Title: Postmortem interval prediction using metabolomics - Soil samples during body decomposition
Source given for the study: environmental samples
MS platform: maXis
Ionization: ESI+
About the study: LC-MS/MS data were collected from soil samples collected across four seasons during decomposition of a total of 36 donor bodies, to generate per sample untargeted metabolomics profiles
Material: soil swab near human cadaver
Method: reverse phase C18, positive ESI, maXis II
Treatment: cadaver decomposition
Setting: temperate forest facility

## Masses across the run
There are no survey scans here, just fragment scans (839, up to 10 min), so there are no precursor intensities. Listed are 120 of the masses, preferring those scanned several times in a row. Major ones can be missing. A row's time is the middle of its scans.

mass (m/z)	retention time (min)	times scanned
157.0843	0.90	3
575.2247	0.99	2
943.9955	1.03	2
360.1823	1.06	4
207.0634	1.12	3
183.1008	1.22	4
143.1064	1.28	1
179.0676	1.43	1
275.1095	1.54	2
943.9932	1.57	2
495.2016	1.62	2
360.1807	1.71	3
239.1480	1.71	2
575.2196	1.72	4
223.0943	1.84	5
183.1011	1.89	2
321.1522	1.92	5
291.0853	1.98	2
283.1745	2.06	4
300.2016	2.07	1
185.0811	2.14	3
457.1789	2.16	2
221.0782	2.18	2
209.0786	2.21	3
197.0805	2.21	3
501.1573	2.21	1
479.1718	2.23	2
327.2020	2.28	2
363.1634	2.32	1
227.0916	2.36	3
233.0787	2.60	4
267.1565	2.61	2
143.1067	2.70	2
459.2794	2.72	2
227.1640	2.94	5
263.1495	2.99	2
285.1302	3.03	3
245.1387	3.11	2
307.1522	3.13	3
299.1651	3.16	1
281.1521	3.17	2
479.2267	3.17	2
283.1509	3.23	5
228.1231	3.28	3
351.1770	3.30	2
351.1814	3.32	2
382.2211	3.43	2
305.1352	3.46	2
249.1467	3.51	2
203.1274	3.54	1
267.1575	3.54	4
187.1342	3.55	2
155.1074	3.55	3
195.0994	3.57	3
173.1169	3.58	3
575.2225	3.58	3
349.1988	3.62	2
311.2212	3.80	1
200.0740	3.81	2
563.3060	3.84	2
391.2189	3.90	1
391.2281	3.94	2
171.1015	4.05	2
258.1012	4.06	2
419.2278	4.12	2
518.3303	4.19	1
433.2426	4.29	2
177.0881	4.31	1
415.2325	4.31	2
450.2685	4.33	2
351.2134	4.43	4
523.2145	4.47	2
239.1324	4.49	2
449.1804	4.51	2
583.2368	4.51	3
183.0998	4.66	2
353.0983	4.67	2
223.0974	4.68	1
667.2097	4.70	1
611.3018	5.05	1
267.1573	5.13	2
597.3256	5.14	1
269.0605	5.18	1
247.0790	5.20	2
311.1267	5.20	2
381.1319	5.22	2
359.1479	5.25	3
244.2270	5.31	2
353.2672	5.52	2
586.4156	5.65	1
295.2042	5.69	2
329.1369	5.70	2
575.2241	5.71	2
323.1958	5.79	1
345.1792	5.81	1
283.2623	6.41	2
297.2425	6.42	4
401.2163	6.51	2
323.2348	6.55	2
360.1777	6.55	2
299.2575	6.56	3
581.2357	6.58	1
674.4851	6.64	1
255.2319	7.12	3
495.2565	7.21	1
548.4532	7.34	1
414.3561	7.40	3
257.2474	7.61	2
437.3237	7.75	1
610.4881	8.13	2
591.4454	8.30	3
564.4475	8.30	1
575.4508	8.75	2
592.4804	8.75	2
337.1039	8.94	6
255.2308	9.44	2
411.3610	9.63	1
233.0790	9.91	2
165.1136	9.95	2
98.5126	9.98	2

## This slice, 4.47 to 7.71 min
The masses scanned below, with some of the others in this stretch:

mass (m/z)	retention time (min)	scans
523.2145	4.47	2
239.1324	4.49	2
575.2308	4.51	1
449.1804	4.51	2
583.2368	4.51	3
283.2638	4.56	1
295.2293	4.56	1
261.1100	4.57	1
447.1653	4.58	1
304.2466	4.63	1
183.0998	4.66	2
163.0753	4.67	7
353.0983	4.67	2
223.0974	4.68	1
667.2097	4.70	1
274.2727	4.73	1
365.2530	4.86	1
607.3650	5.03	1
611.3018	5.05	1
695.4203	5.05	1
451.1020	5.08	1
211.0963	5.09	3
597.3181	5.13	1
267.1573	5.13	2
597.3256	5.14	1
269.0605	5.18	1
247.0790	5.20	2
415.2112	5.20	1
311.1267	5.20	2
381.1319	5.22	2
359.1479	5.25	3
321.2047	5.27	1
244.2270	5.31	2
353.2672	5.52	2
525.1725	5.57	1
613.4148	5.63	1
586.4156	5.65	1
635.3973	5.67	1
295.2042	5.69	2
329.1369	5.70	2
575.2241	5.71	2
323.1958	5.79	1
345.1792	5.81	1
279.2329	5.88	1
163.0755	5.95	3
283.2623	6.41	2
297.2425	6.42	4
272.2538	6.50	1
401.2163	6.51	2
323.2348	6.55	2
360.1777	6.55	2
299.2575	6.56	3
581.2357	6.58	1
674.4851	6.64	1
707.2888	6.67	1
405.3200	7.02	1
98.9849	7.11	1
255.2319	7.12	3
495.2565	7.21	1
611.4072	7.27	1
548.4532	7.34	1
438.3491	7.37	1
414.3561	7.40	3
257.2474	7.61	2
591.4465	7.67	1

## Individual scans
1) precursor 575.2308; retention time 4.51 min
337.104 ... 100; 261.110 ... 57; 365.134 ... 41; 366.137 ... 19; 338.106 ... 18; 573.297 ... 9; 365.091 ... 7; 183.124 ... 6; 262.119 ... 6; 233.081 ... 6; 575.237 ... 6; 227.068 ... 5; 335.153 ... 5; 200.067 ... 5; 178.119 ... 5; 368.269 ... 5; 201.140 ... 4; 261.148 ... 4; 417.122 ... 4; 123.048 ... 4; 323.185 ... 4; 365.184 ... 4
Ion formula probably C31H36NaO9+. A better scan would help confirm this.

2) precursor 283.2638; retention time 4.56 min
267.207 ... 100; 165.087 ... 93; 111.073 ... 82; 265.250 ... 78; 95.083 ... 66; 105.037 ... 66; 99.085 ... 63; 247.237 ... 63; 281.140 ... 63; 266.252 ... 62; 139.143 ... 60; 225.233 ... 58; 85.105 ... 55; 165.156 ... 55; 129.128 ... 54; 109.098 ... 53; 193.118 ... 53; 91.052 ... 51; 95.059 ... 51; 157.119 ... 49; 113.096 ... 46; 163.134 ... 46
Ion formula probably C18H35O2+. A better scan would help confirm this.

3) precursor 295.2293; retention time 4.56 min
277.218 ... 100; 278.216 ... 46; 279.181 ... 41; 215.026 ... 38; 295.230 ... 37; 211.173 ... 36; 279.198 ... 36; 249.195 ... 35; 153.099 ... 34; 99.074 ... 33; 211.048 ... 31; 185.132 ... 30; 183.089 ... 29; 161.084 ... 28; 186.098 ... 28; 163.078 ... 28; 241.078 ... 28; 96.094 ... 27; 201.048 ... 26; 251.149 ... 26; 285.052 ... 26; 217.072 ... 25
Ion formula probably C18H31O3+. A better scan would help confirm this. Some main peaks are unassigned, so the spectrum may be mixed.

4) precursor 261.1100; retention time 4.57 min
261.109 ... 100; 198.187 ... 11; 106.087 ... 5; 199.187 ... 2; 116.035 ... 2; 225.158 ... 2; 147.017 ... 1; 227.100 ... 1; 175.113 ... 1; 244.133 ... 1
Ion formula probably C13H18NaO4+. This ion alone may not settle the call.

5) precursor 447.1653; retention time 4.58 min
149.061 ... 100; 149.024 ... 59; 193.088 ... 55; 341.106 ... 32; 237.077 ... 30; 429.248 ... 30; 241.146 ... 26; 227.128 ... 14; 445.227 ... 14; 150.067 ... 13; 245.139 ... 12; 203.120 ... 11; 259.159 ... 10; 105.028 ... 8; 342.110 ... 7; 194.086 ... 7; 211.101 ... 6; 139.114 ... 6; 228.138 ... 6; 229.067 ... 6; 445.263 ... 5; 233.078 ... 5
Likely formula C23H26O9 ([M+H]+, ion C23H27O9+). Likely class: Benzene and substituted derivatives.
Possible structures for C23H26O9 [M+H]+ (probability):
O=C(OCCOCCOC(=O)c1ccccc1C(=O)OCCOCCO)c1ccccc1 (in silico) (0.22)
none of these (0.78)
Annotated peaks:
149.024: C8H5O3+
149.061: C9H9O2+
193.088: C11H13O3+
227.128: C12H19O4+
229.067: C17H9O+
233.078: C13H13O4+
237.077: C12H13O5+
241.146: C13H21O4+
245.139: C12H21O5+
341.106: C19H17O6+

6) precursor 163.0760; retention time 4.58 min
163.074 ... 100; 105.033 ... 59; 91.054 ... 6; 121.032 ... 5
The ion is C10H11O2+.
Possible structures (probability):
Allyl benzoate, C=CCOC(=O)c1ccccc1 as [M+H]+ (0.18)
Benzoylacetone, CC(=O)CC(=O)c1ccccc1 as [M+H]+ (0.16)
3-hydroxypropyl benzoate, O=C(OCCCO)c1ccccc1 as [M+H-H2O]+ (0.05)
none of these (0.61)
Annotated peaks:
91.054: C7H7+ (loss of C3H4O2)
105.033: C7H5O+ (loss of C3H6O)
163.074: C10H11O2+ (precursor)

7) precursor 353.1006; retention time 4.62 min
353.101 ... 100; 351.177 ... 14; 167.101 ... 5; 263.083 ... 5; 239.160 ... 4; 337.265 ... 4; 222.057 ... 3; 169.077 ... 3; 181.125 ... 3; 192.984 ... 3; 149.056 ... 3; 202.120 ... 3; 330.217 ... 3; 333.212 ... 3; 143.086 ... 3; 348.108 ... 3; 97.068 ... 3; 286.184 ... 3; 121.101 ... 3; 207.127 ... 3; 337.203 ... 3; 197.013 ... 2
Ion formula probably C18H18NaO6+. This ion alone may not settle the call.

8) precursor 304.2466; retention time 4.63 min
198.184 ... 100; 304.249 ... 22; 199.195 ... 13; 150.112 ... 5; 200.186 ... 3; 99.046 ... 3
Likely formula C16H33NO4 ([M+H]+, ion C16H34NO4+). A better scan would help confirm this.
Possible structures for C16H33NO4 [M+H]+ (probability):
CCCCCCCCCC(=O)NCCOCCOCCO (in silico) (0.21)
none of these (0.79)
Annotated peaks:
150.112: C6H16NO3+
198.184: C12H24NO+
304.249: C16H34NO4+ (precursor)

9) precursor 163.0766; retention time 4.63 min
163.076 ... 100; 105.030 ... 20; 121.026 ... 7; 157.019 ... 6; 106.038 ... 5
The ion is C10H11O2+. A better scan would help confirm this.

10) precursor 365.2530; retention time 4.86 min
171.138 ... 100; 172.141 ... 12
Ion formula probably C18H37O7+. This ion alone may not settle the call.
Annotated peaks:
171.138: C10H19O2+

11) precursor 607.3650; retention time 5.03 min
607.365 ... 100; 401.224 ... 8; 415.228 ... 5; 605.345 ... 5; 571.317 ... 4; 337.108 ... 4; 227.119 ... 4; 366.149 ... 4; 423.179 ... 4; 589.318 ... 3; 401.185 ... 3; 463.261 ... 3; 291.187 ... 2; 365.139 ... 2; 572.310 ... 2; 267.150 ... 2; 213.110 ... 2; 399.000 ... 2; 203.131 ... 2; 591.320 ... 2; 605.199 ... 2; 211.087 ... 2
Ion formula probably C28H56NaO12+. This ion alone may not settle the call.

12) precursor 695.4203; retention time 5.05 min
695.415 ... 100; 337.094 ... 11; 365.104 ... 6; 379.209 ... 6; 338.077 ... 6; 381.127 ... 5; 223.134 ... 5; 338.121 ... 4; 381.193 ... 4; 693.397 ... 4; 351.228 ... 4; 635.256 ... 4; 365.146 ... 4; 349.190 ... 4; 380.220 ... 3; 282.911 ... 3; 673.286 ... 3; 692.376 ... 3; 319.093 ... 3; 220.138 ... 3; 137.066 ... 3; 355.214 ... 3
Ion formula probably C32H64NaO14+. This ion alone may not settle the call.

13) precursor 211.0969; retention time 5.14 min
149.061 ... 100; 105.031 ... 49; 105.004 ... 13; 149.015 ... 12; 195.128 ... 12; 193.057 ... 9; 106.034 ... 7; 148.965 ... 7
Likely 2-(2-Hydroxyethoxy)ethyl benzoate, O=C(OCCOCCO)c1ccccc1 (C11H14O4, [M+H]+). Likely class: Benzene and substituted derivatives. A better scan would help confirm this.
Possible structures for C11H14O4 [M+H]+ (probability):
2-(2-Hydroxyethoxy)ethyl benzoate, O=C(OCCOCCO)c1ccccc1 (0.77)
none of these (0.23)
Annotated peaks:
149.061: C9H9O2+ (loss of C2H6O2)

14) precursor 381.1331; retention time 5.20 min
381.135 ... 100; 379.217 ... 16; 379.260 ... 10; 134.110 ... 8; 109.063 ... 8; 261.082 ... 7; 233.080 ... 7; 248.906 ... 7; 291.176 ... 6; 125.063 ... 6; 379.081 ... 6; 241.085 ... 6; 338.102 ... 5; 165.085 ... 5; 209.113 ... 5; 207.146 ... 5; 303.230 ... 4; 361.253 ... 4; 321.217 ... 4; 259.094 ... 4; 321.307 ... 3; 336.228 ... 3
The ion is C20H22NaO6+. This ion alone may not settle the call.

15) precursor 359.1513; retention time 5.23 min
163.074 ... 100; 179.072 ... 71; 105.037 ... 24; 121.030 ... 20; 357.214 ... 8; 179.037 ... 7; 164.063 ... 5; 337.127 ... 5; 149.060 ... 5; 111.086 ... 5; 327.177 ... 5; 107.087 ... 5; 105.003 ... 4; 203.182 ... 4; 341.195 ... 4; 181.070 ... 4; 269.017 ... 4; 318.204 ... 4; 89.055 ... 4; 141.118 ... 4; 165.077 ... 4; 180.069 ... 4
Likely formula C20H22O6 ([M+H]+, ion C20H23O6+). A better scan would help confirm this.
Annotated peaks:
121.030: C7H5O2+
149.060: C9H9O2+
163.074: C10H11O2+
179.072: C10H11O3+
181.070: C6H13O6+

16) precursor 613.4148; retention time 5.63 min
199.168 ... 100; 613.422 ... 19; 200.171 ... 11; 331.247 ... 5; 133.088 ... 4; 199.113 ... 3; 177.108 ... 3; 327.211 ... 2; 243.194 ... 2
Tentatively CCCCCCCCCC(=O)OCCOCCOCCOCCOCCOCCOCCOCCOCCOCCO (C30H60O12, [M+H]+). Likely class: Fatty Acyls.
Possible structures for C30H60O12 [M+H]+ (probability):
CCCCCCCCCC(=O)OCCOCCOCCOCCOCCOCCOCCOCCOCCOCCO (0.69)
none of these (0.31)
Annotated peaks:
199.168: C12H23O2+
331.247: C18H35O5+
613.422: C30H61O12+ (precursor)

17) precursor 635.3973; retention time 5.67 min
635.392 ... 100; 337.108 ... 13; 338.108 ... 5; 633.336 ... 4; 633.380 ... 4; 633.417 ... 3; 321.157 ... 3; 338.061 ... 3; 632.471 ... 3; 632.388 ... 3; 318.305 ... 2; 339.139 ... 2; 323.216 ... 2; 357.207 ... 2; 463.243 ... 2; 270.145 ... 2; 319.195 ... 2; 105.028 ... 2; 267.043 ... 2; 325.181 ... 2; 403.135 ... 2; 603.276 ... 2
Appears at about the same time as scan 16, and the two masses fit one molecule, C30H60O12, as [M+H]+ there and [M+Na]+ here. The ion is then C30H60NaO12+.

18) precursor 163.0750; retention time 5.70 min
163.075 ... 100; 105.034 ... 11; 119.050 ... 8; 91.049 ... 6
The ion is C10H11O2+. Possibly formed in the source.
Annotated peaks:
105.034: C7H5O+ (loss of C3H6O)
119.050: C8H7O+ (loss of C2H4O)
163.075: C10H11O2+ (precursor)

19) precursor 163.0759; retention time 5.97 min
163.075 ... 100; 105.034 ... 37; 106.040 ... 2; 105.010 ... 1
The ion is C10H11O2+.
Possible structures (probability):
Allyl benzoate, C=CCOC(=O)c1ccccc1 as [M+H]+ (0.21)
Benzoylacetone, CC(=O)CC(=O)c1ccccc1 as [M+H]+ (0.11)
3-hydroxypropyl benzoate, O=C(OCCCO)c1ccccc1 as [M+H-H2O]+ (0.06)
none of these (0.62)
Annotated peaks:
105.034: C7H5O+ (loss of C3H6O)
163.075: C10H11O2+ (precursor)

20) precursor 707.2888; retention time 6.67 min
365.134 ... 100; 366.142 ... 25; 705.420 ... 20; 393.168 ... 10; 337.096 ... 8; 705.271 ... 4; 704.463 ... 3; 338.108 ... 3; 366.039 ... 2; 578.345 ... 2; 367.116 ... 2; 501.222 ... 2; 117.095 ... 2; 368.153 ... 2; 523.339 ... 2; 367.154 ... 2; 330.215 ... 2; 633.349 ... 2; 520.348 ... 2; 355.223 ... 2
Candidate ion formulas, none certain: C35H47O15+, score 0.19. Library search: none.

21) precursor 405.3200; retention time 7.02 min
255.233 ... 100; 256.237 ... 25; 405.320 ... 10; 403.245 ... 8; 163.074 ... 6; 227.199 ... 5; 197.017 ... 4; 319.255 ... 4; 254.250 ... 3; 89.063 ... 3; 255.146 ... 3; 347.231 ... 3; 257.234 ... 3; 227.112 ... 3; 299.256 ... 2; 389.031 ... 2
[M+H]+ of C22H44O6; a weak lead is 2-[2-[2-(2-hydroxyethoxy)ethoxy]ethoxy]ethyl tetradecanoate, CCCCCCCCCCCCCC(=O)OCCOCCOCCOCCO or something close to it. Likely class: Fatty Acyls.
Annotated peaks:
163.074: C10H11O2+
227.199: C14H27O2+
255.233: C16H31O2+
405.320: C22H45O6+ (precursor)

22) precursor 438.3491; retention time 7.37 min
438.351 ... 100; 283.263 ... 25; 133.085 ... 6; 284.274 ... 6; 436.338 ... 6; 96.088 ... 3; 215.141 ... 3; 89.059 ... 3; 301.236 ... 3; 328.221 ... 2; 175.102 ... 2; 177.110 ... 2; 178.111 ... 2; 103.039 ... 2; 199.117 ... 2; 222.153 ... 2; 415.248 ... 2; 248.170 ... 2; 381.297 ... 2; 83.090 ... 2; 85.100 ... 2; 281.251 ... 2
By mass alone: 89.059 C4H9O2+, 85.100 C6H13+. Formula: undetermined. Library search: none.

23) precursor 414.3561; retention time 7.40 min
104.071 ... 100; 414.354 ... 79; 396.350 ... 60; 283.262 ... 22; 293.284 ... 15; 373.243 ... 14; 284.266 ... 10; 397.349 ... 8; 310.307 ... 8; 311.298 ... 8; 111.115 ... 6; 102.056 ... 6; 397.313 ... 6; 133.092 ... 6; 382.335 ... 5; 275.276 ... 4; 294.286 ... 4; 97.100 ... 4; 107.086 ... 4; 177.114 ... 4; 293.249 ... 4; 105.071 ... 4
The ion is C24H48NO4+.
Annotated peaks:
97.100: C7H13+
102.056: C4H8NO2+
104.071: C4H10NO2+
107.086: C8H11+
283.262: C18H35O2+
293.284: C20H37O+
310.307: C20H40NO+
382.335: C23H44NO3+ (loss of CH4O)
396.350: C24H46NO3+ (loss of H2O)
414.354: C24H48NO4+ (precursor)

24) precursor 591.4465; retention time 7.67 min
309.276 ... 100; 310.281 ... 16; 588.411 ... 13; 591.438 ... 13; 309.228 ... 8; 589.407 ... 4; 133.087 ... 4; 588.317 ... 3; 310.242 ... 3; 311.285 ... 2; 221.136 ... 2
Likely formula C32H62O9 ([M+H]+, ion C32H63O9+).
Possible structures for C32H62O9 [M+H]+ (probability):
CCCCCCCCC=CCCCCCCCC(=O)OCCOCCOCCOCCOCCOCCOCCO (in silico) (0.18)
none of these (0.82)
Annotated peaks:
309.228: C15H33O6+
309.276: C20H37O2+

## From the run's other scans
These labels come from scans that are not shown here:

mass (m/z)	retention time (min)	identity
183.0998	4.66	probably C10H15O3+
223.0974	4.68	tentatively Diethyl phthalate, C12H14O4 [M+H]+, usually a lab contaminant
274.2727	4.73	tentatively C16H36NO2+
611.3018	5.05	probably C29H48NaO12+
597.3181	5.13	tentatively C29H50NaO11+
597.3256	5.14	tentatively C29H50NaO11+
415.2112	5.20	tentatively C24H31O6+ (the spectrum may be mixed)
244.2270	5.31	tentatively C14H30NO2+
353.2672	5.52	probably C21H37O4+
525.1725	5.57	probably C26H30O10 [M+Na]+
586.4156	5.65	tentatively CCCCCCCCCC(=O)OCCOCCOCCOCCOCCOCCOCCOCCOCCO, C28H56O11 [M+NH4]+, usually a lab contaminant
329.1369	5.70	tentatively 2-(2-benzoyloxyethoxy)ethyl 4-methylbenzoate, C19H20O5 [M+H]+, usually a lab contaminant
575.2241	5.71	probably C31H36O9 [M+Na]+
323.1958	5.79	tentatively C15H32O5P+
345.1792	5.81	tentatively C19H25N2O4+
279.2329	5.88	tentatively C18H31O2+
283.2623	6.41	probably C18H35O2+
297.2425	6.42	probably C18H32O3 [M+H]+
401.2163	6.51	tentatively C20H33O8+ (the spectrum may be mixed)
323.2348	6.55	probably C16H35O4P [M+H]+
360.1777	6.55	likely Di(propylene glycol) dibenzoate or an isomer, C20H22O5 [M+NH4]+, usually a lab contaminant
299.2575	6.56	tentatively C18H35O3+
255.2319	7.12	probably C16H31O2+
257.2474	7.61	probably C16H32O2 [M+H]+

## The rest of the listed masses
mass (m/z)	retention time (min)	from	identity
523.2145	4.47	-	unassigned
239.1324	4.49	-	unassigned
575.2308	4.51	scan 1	tentatively C31H36NaO9+
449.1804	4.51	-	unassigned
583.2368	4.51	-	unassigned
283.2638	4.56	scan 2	tentatively C18H35O2+
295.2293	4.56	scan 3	tentatively C18H31O3+ (the spectrum may be mixed)
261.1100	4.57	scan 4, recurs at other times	tentatively C13H18NaO4+ (perhaps background, or a peak's tail)
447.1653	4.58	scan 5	probably C23H26O9 [M+H]+
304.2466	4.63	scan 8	probably C16H33NO4 [M+H]+
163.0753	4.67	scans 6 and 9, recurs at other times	C10H11O2+ (perhaps background, or a peak's tail)
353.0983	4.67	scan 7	tentatively C18H18NaO6+
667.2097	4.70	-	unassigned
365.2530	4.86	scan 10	tentatively C18H37O7+
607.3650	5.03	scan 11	tentatively C28H56NaO12+
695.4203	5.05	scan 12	tentatively C32H64NaO14+
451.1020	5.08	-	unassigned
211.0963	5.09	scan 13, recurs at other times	likely 2-(2-Hydroxyethoxy)ethyl benzoate, C11H14O4 [M+H]+, usually a lab contaminant (perhaps background, or a peak's tail)
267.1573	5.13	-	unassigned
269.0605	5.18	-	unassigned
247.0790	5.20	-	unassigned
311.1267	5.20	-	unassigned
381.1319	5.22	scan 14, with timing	probably [M+Na]+ of the molecule that gives 359.1479 (C20H22O6)
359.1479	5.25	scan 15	probably C20H22O6 [M+H]+
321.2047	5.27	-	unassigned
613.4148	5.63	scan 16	tentatively CCCCCCCCCC(=O)OCCOCCOCCOCCOCCOCCOCCOCCOCCOCCO, C30H60O12 [M+H]+, usually a lab contaminant
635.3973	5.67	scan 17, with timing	probably [M+Na]+ of the molecule that gives 613.4148 (C30H60O12), usually a lab contaminant
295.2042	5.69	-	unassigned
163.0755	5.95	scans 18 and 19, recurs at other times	C10H11O2+ (perhaps background, or a peak's tail)
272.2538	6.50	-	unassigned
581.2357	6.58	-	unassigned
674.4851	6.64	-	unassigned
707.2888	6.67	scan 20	unassigned
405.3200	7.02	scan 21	tentatively 2-[2-[2-(2-hydroxyethoxy)ethoxy]ethoxy]ethyl tetradecanoate or an isomer, C22H44O6 [M+H]+, usually a lab contaminant
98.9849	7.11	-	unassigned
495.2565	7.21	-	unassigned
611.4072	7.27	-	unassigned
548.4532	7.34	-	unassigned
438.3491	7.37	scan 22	unassigned
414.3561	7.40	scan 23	C24H48NO4+
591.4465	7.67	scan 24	probably C32H62O9 [M+H]+

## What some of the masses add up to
- At 5.25 min, 2 masses probably come from one molecule, C20H22O6: 359.1479 [M+H]+ and 381.1319 [M+Na]+.
- At 5.63 min, 2 masses probably come from one molecule, tentatively CCCCCCCCCC(=O)OCCOCCOCCOCCOCCOCCOCCOCCOCCOCCO (C30H60O12), usually a lab contaminant: 613.4148 [M+H]+ and 635.3973 [M+Na]+.